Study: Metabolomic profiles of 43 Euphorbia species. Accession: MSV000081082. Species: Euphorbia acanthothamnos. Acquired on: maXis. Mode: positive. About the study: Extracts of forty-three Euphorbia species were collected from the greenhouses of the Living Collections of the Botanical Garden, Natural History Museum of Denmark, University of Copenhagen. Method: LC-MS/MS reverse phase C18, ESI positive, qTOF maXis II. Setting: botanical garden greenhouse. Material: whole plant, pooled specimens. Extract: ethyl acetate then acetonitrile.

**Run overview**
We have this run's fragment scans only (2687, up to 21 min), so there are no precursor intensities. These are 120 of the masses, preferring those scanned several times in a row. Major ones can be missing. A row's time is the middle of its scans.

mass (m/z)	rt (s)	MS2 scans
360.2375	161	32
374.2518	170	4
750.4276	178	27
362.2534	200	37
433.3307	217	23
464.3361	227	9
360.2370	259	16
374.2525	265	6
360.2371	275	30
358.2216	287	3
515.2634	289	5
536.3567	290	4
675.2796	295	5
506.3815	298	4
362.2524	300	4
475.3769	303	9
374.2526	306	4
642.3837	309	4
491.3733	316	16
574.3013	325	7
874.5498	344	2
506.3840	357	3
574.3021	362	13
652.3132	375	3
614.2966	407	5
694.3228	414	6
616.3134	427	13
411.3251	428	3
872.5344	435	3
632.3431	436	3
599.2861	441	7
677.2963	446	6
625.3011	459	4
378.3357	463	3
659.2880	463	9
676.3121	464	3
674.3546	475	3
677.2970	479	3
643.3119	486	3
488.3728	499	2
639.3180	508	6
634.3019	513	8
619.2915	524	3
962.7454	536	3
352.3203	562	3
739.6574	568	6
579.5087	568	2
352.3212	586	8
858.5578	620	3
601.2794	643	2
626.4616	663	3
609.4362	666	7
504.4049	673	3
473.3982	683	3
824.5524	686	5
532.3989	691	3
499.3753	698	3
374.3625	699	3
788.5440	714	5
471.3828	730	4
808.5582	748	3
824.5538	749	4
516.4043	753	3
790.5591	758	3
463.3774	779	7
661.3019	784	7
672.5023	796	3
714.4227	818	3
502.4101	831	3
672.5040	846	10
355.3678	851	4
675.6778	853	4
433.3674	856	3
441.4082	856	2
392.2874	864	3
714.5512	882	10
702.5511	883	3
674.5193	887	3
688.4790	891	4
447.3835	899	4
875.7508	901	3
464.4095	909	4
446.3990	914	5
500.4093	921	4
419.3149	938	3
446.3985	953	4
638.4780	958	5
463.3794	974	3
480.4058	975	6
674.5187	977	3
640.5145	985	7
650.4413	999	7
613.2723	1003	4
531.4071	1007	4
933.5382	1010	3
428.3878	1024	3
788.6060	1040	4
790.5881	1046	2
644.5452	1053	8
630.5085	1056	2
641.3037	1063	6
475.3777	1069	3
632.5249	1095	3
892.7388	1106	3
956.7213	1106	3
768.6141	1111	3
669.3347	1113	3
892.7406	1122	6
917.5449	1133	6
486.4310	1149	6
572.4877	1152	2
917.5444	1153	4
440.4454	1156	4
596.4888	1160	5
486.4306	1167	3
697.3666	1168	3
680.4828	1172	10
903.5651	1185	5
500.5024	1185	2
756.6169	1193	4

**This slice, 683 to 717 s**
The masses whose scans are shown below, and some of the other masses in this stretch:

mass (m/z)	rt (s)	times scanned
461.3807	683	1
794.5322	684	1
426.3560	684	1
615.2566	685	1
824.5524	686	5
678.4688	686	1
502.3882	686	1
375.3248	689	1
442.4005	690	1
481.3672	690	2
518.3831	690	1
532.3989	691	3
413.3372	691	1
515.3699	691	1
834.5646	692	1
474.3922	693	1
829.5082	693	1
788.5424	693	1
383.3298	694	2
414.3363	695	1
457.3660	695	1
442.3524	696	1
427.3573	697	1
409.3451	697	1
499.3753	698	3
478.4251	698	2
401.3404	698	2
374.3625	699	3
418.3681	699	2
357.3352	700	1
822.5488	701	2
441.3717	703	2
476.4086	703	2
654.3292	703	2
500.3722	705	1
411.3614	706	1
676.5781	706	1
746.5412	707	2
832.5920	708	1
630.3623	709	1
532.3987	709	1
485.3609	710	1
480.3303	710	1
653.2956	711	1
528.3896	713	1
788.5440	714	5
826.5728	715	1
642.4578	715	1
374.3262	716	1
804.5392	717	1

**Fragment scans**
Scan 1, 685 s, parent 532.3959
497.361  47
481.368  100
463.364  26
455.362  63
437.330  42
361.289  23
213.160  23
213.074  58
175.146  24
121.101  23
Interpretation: Ion formula probably C32H54NO5+. A better scan would help confirm this.

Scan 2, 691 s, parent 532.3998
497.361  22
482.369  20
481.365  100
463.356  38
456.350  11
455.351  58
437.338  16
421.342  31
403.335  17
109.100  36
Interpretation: Likely formula C32H50O5 ([M+NH4]+, ion C32H54NO5+).

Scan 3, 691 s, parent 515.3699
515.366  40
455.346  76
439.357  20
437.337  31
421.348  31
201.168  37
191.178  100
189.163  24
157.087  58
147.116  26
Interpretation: Losses from the precursor: C2H4O2 to 455.346. Fragments with one fitting formula: 147.116 C11H15+.

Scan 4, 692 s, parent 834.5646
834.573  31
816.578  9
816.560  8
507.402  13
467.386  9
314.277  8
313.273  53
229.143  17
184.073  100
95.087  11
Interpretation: Tentatively the lipid PS O-41:7 (C47H80NO9P, [M+H]+). (p = 0.57).
Peaks:
  184.073 C5H15NO4P+
  313.273 C19H37O3+
  467.386 C32H51O2+
  507.402 C31H55O5+

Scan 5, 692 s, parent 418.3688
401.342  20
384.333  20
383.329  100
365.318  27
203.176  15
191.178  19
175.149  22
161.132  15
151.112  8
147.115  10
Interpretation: Likely formula C27H44O2 ([M+NH4]+, ion C27H48NO2+). (p = 0.88). Class: Steroids and steroid derivatives. A better scan would help confirm this.
Peaks:
  191.178 C14H23+
  365.318 C27H41+ (loss of 2 H2O + NH3)
  383.329 C27H43O+ (loss of H2O + NH3)

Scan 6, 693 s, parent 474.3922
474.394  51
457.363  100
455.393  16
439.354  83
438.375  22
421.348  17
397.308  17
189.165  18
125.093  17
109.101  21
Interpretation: Ion formula probably C30H52NO3+. (p = 0.85).
Peaks:
  109.101 C8H13+
  397.308 C27H41O2+
  439.354 C30H47O2+ (loss of H2O + NH3)
  457.363 C30H49O3+ (loss of NH3)
  474.394 precursor

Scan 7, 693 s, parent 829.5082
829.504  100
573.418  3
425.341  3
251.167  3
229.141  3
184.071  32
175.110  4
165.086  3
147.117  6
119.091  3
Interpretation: No confident match or formula.

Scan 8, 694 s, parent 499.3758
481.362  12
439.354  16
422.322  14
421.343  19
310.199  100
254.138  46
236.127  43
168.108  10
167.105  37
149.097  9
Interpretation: Ion formula probably C32H51O4+. A better scan would help confirm this. Much of the strong signal is not assigned to this ion.

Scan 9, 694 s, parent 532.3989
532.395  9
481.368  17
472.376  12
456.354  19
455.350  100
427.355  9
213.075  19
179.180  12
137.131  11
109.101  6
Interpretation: Ion formula probably C32H54NO5+. (p = 0.89).
Peaks:
  109.101 C8H13+
  137.131 C10H17+
  213.075 C10H13O5+
  427.355 C29H47O2+
  455.350 C30H47O3+ (loss of C2H7NO2)
  472.376 C30H50NO3+ (loss of C2H4O2)
  532.395 precursor

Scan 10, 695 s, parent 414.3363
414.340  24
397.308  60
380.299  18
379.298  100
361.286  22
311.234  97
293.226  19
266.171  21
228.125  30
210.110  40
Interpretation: The ion is C27H44NO2+. (p = 0.97).
Peaks:
  311.234 C22H31O+
  361.286 C27H37+ (loss of 2 H2O + NH3)
  379.298 C27H39O+ (loss of H2O + NH3)
  397.308 C27H41O2+ (loss of NH3)

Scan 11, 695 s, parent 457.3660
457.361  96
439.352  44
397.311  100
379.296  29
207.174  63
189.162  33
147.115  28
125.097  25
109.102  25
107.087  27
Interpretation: Losses from the precursor: H2O to 439.352.

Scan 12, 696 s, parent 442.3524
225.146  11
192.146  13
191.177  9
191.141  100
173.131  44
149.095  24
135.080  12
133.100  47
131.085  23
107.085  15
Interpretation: Formula candidates: C25H48NO5+, score 0.86. If C25H48NO5+: peaks explained: 225.146 C13H21O3+, 191.141 C13H19O+, 173.131 C13H17+, 149.095 C10H13O+, 135.080 C9H11O+, 133.100 C10H13+, 131.085 C10H11+, 107.085 C8H11+.

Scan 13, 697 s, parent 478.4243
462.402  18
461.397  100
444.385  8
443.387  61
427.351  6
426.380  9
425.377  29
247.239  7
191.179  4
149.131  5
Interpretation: Likely formula C30H52O3 ([M+NH4]+, ion C30H56NO3+). (p = 0.97).
Peaks:
  149.131 C11H17+
  191.179 C14H23+
  247.239 C18H31+
  425.377 C30H49O+ (loss of 2 H2O + NH3)
  443.387 C30H51O2+ (loss of H2O + NH3)
  461.397 C30H53O3+ (loss of NH3)

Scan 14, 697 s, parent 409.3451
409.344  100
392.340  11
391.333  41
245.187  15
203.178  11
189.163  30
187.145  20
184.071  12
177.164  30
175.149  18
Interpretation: The ion is C29H45O+.

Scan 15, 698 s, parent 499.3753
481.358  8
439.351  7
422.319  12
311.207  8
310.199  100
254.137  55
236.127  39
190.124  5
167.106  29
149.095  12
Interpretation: Ion formula probably C32H51O4+. The call may need more than this one scan. Much of the strong signal is not assigned to this ion.

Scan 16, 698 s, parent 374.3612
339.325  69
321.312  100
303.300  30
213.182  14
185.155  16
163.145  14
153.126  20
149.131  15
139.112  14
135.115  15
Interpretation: Likely formula C22H44O3 ([M+NH4]+, ion C22H48NO3+). (p = 0.92).
Peaks:
  135.115 C10H15+
  149.131 C11H17+
  153.126 C10H17O+
  321.312 C22H41O+ (loss of 2 H2O + NH3)
  339.325 C22H43O2+ (loss of H2O + NH3)

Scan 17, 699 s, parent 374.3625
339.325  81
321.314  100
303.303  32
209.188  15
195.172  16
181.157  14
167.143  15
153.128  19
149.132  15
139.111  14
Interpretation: Likely formula C22H44O3 ([M+NH4]+, ion C22H48NO3+). (p = 0.92).
Peaks:
  139.111 C9H15O+
  149.132 C11H17+
  167.143 C11H19O+
  181.157 C12H21O+
  195.172 C13H23O+
  303.303 C22H39+
  321.314 C22H41O+ (loss of 2 H2O + NH3)
  339.325 C22H43O2+ (loss of H2O + NH3)

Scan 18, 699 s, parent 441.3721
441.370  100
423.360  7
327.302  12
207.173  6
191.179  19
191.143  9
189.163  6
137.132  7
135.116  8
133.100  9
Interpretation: The ion is C30H49O2+. (p = 1.00).
Peaks:
  133.100 C10H13+
  135.116 C10H15+
  137.132 C10H17+
  189.163 C14H21+
  191.143 C13H19O+
  207.173 C14H23O+
  327.302 C24H39+
  423.360 C30H47O+ (loss of H2O)
  441.370 precursor

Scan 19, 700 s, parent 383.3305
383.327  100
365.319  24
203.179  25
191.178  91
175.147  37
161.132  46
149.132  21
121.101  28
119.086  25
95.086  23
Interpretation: The ion is C27H43O+. (p = 0.99).
Peaks:
  95.086 C7H11+
  149.132 C11H17+
  175.147 C13H19+
  191.178 C14H23+
  203.179 C15H23+
  365.319 C27H41+ (loss of H2O)
  383.327 precursor

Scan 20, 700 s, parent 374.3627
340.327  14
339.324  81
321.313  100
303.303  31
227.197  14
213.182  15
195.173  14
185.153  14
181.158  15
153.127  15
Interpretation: Likely formula C22H44O3 ([M+NH4]+, ion C22H48NO3+). (p = 0.92). Class: Fatty Acyls.
Peaks:
  153.127 C10H17O+
  181.158 C12H21O+
  185.153 C11H21O2+
  195.173 C13H23O+
  303.303 C22H39+
  321.313 C22H41O+ (loss of 2 H2O + NH3)
  339.324 C22H43O2+ (loss of H2O + NH3)

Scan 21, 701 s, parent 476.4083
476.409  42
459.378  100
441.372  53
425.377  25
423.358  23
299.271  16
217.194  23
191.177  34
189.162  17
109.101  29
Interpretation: Likely formula C30H50O3 ([M+NH4]+, ion C30H54NO3+). (p = 0.95).
Peaks:
  109.101 C8H13+
  189.162 C14H21+
  217.194 C16H25+
  299.271 C22H35+
  423.358 C30H47O+ (loss of 2 H2O + NH3)
  459.378 C30H51O3+ (loss of NH3)
  476.409 precursor

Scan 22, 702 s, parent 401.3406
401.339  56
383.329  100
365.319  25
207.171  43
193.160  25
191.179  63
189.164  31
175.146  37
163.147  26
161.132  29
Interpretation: Comes out with scan 5, and the two masses fit one molecule, C27H44O2, as [M+NH4]+ there and [M+H]+ here. The ion is then C27H45O2+.
Peaks:
  163.147 C12H19+
  175.146 C13H19+
  191.179 C14H23+
  365.319 C27H41+ (loss of 2 H2O)
  383.329 C27H43O+ (loss of H2O)
  401.339 precursor

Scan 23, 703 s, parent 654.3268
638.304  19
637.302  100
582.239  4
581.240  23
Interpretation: Formula candidates: C27H53NNaO15+, score 0.16.

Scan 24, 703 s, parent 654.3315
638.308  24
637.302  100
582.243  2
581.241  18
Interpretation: Ion formula probably C33H54NO8P2+. The call may need more than this one scan. (p = 0.57).
Peaks:
  581.241 C29H43O8P2+ (loss of C4H11N)
  637.302 C33H51O8P2+ (loss of NH3)
Structure candidates for C33H50O8P2 [M+NH4]+, most likely first:
  0.30 CC(C)(C)c1ccc(OP2(=O)OCC3(CO2)COP(=O)(Oc2ccc(C(C)(C)C)cc2C(C)(C)C)OC3)c(C(C)(C)C)c1
  0.70 other

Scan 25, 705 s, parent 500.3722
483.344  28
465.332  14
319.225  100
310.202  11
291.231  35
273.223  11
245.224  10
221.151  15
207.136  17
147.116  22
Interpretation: Likely formula C31H46O4 ([M+NH4]+, ion C31H50NO4+). (p = 0.97).
Peaks:
  147.116 C11H15+
  207.136 C13H19O2+
  221.151 C14H21O2+
  291.231 C19H31O2+
  319.225 C20H31O3+
  465.332 C31H45O3+ (loss of H2O + NH3)
  483.344 C31H47O4+ (loss of NH3)

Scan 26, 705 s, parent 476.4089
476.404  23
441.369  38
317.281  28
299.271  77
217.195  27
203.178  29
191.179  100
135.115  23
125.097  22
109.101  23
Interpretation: Likely formula C30H50O3 ([M+NH4]+, ion C30H54NO3+). (p = 0.95).
Peaks:
  109.101 C8H13+
  135.115 C10H15+
  191.179 C14H23+
  203.178 C15H23+
  299.271 C22H35+
  317.281 C22H37O+
  441.369 C30H49O2+ (loss of H2O + NH3)
  476.404 precursor

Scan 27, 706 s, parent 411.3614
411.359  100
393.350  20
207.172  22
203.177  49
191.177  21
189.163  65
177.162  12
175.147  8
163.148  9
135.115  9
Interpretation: Likely formula C29H46O ([M+H]+, ion C29H47O+). (p = 0.82).
Peaks:
  135.115 C10H15+
  175.147 C13H19+
  177.162 C13H21+
  189.163 C14H21+
  203.177 C15H23+
  207.172 C14H23O+
  393.350 C29H45+ (loss of H2O)
  411.359 precursor
Structure candidates for C29H46O [M+H]+, most likely first:
  0.15 CC1(C)CCC2CCC3(C)C(=CCC4C5(C)CCC(=O)C(C)(C)C5CCC43C)C2C1
  0.03 CC1CCC2(C)CCC3(C)C(=CCC4C5(C)CCC(=O)C(C)C5CCC43C)C2C1C
  0.82 other

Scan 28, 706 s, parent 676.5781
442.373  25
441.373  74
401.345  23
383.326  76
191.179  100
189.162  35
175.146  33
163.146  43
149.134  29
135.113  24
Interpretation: Not annotated.

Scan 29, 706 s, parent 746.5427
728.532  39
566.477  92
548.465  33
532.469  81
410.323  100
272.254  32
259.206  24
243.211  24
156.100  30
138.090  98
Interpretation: Tentatively the lipid HexCer 34:2;O5 (C40H75NO11, [M+H]+). (p = 0.55).
Peaks:
  138.090 C8H12NO+
  156.100 C8H14NO2+
  410.323 C24H44NO4+
  532.469 C34H62NO3+
  548.465 C34H62NO4+
  566.477 C34H64NO5+

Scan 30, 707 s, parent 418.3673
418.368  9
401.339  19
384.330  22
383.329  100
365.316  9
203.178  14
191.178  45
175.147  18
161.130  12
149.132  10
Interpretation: Likely formula C27H44O2 ([M+NH4]+, ion C27H48NO2+). (p = 0.97).
Peaks:
  149.132 C11H17+
  175.147 C13H19+
  191.178 C14H23+
  203.178 C15H23+
  383.329 C27H43O+ (loss of H2O + NH3)
  401.339 C27H45O2+ (loss of NH3)
  418.368 precursor

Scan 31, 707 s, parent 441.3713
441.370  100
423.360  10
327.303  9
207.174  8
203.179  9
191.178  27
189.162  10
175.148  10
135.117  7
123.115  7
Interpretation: The ion is C30H49O2+. (p = 1.00).
Peaks:
  123.115 C9H15+
  135.117 C10H15+
  189.162 C14H21+
  191.178 C14H23+
  203.179 C15H23+
  207.174 C14H23O+
  327.303 C24H39+
  423.360 C30H47O+ (loss of H2O)
  441.370 precursor

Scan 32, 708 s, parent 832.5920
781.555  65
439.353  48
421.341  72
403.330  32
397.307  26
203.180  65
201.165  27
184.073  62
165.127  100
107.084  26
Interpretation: Fragments with one fitting formula: 107.084 C8H11+.

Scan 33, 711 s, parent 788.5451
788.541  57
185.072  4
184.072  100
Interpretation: Likely the lipid PS 36:2 (C42H78NO10P, [M+H]+). (p = 0.84).
Peaks:
  184.072 C5H15NO4P+
  788.541 precursor

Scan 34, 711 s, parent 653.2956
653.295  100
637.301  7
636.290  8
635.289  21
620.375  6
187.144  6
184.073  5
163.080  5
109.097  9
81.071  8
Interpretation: Ion formula probably C37H41N4O7+.

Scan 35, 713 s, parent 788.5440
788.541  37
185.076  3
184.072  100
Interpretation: Likely the lipid PS 36:2 (C42H78NO10P, [M+H]+). (p = 0.84).
Peaks:
  184.072 C5H15NO4P+
  788.541 precursor

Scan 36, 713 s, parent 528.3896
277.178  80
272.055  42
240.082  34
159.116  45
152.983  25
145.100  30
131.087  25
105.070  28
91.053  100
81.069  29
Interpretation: Fragments with one fitting formula: 159.116 C12H15+, 145.100 C11H13+, 105.070 C8H9+, 91.053 C7H7+, 81.069 C6H9+. Commonly read as 91.053 (benzyl or tropylium), though other structures fit.

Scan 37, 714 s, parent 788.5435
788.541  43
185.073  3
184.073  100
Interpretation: Likely the lipid PS 36:2 (C42H78NO10P, [M+H]+). (p = 0.85).
Peaks:
  184.073 C5H15NO4P+
  788.541 precursor

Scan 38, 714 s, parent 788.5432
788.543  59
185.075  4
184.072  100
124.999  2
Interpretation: Likely the lipid PS 36:2 (C42H78NO10P, [M+H]+). (p = 0.85).
Peaks:
  184.072 C5H15NO4P+
  788.543 precursor

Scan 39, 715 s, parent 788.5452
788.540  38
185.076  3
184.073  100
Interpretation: Likely the lipid PS 36:2 (C42H78NO10P, [M+H]+). (p = 0.84).
Peaks:
  184.073 C5H15NO4P+
  788.540 precursor

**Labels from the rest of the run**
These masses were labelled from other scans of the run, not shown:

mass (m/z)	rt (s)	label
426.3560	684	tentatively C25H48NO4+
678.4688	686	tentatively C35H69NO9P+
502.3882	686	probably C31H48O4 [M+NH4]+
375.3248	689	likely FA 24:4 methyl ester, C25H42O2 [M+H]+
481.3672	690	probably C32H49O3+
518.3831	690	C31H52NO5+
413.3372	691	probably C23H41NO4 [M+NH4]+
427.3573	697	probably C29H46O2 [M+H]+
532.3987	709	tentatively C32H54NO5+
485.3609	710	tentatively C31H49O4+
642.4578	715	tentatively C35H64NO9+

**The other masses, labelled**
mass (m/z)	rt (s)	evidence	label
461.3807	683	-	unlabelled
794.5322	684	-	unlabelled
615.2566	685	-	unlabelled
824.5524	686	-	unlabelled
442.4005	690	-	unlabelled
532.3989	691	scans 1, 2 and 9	probably C32H50O5 [M+NH4]+
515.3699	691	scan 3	unlabelled
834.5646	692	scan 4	tentatively PS O-41:7, C47H80NO9P [M+H]+
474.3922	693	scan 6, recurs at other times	tentatively C30H52NO3+ (perhaps background, or a peak's tail)
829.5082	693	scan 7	unlabelled
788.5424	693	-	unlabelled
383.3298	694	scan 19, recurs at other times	C27H43O+ (perhaps background, or a peak's tail)
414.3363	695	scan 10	C27H44NO2+
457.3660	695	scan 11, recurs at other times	unlabelled (perhaps background, or a peak's tail)
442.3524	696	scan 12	unlabelled
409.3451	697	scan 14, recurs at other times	probably C29H45O+ (perhaps background, or a peak's tail)
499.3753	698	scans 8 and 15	tentatively C32H51O4+ (the spectrum may be mixed)
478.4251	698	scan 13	probably C30H52O3 [M+NH4]+
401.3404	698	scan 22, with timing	probably [M+H]+ of the molecule that gives 418.3681 (C27H44O2)
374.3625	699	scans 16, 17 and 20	probably C22H44O3 [M+NH4]+
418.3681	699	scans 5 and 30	probably C27H44O2 [M+NH4]+
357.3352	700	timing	probably [M+H]+ of the molecule that gives 374.3625 (C22H44O3)
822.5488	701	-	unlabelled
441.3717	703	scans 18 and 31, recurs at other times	C30H49O2+ (perhaps background, or a peak's tail)
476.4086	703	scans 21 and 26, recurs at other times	probably C30H50O3 [M+NH4]+ (perhaps background, or a peak's tail)
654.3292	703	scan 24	tentatively C33H54NO8P2+
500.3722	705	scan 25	probably C31H46O4 [M+NH4]+
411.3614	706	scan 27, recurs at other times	probably C29H46O [M+H]+ (perhaps background, or a peak's tail)
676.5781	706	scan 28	unlabelled
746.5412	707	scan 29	tentatively HexCer 34:2;O5, C40H75NO11 [M+H]+
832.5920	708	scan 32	unlabelled
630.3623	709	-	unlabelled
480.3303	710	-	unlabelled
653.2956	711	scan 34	tentatively C37H41N4O7+
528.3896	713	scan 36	unlabelled
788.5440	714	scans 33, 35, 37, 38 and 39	likely PS 36:2, C42H78NO10P [M+H]+
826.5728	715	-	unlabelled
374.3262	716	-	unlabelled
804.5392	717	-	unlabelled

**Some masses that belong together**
- At 699 s, 2 masses probably come from one molecule, C22H44O3: 374.3625 [M+NH4]+ and 357.3352 [M+H]+.
- At 699 s, 2 masses probably come from one molecule, C27H44O2: 418.3681 [M+NH4]+ and 401.3404 [M+H]+.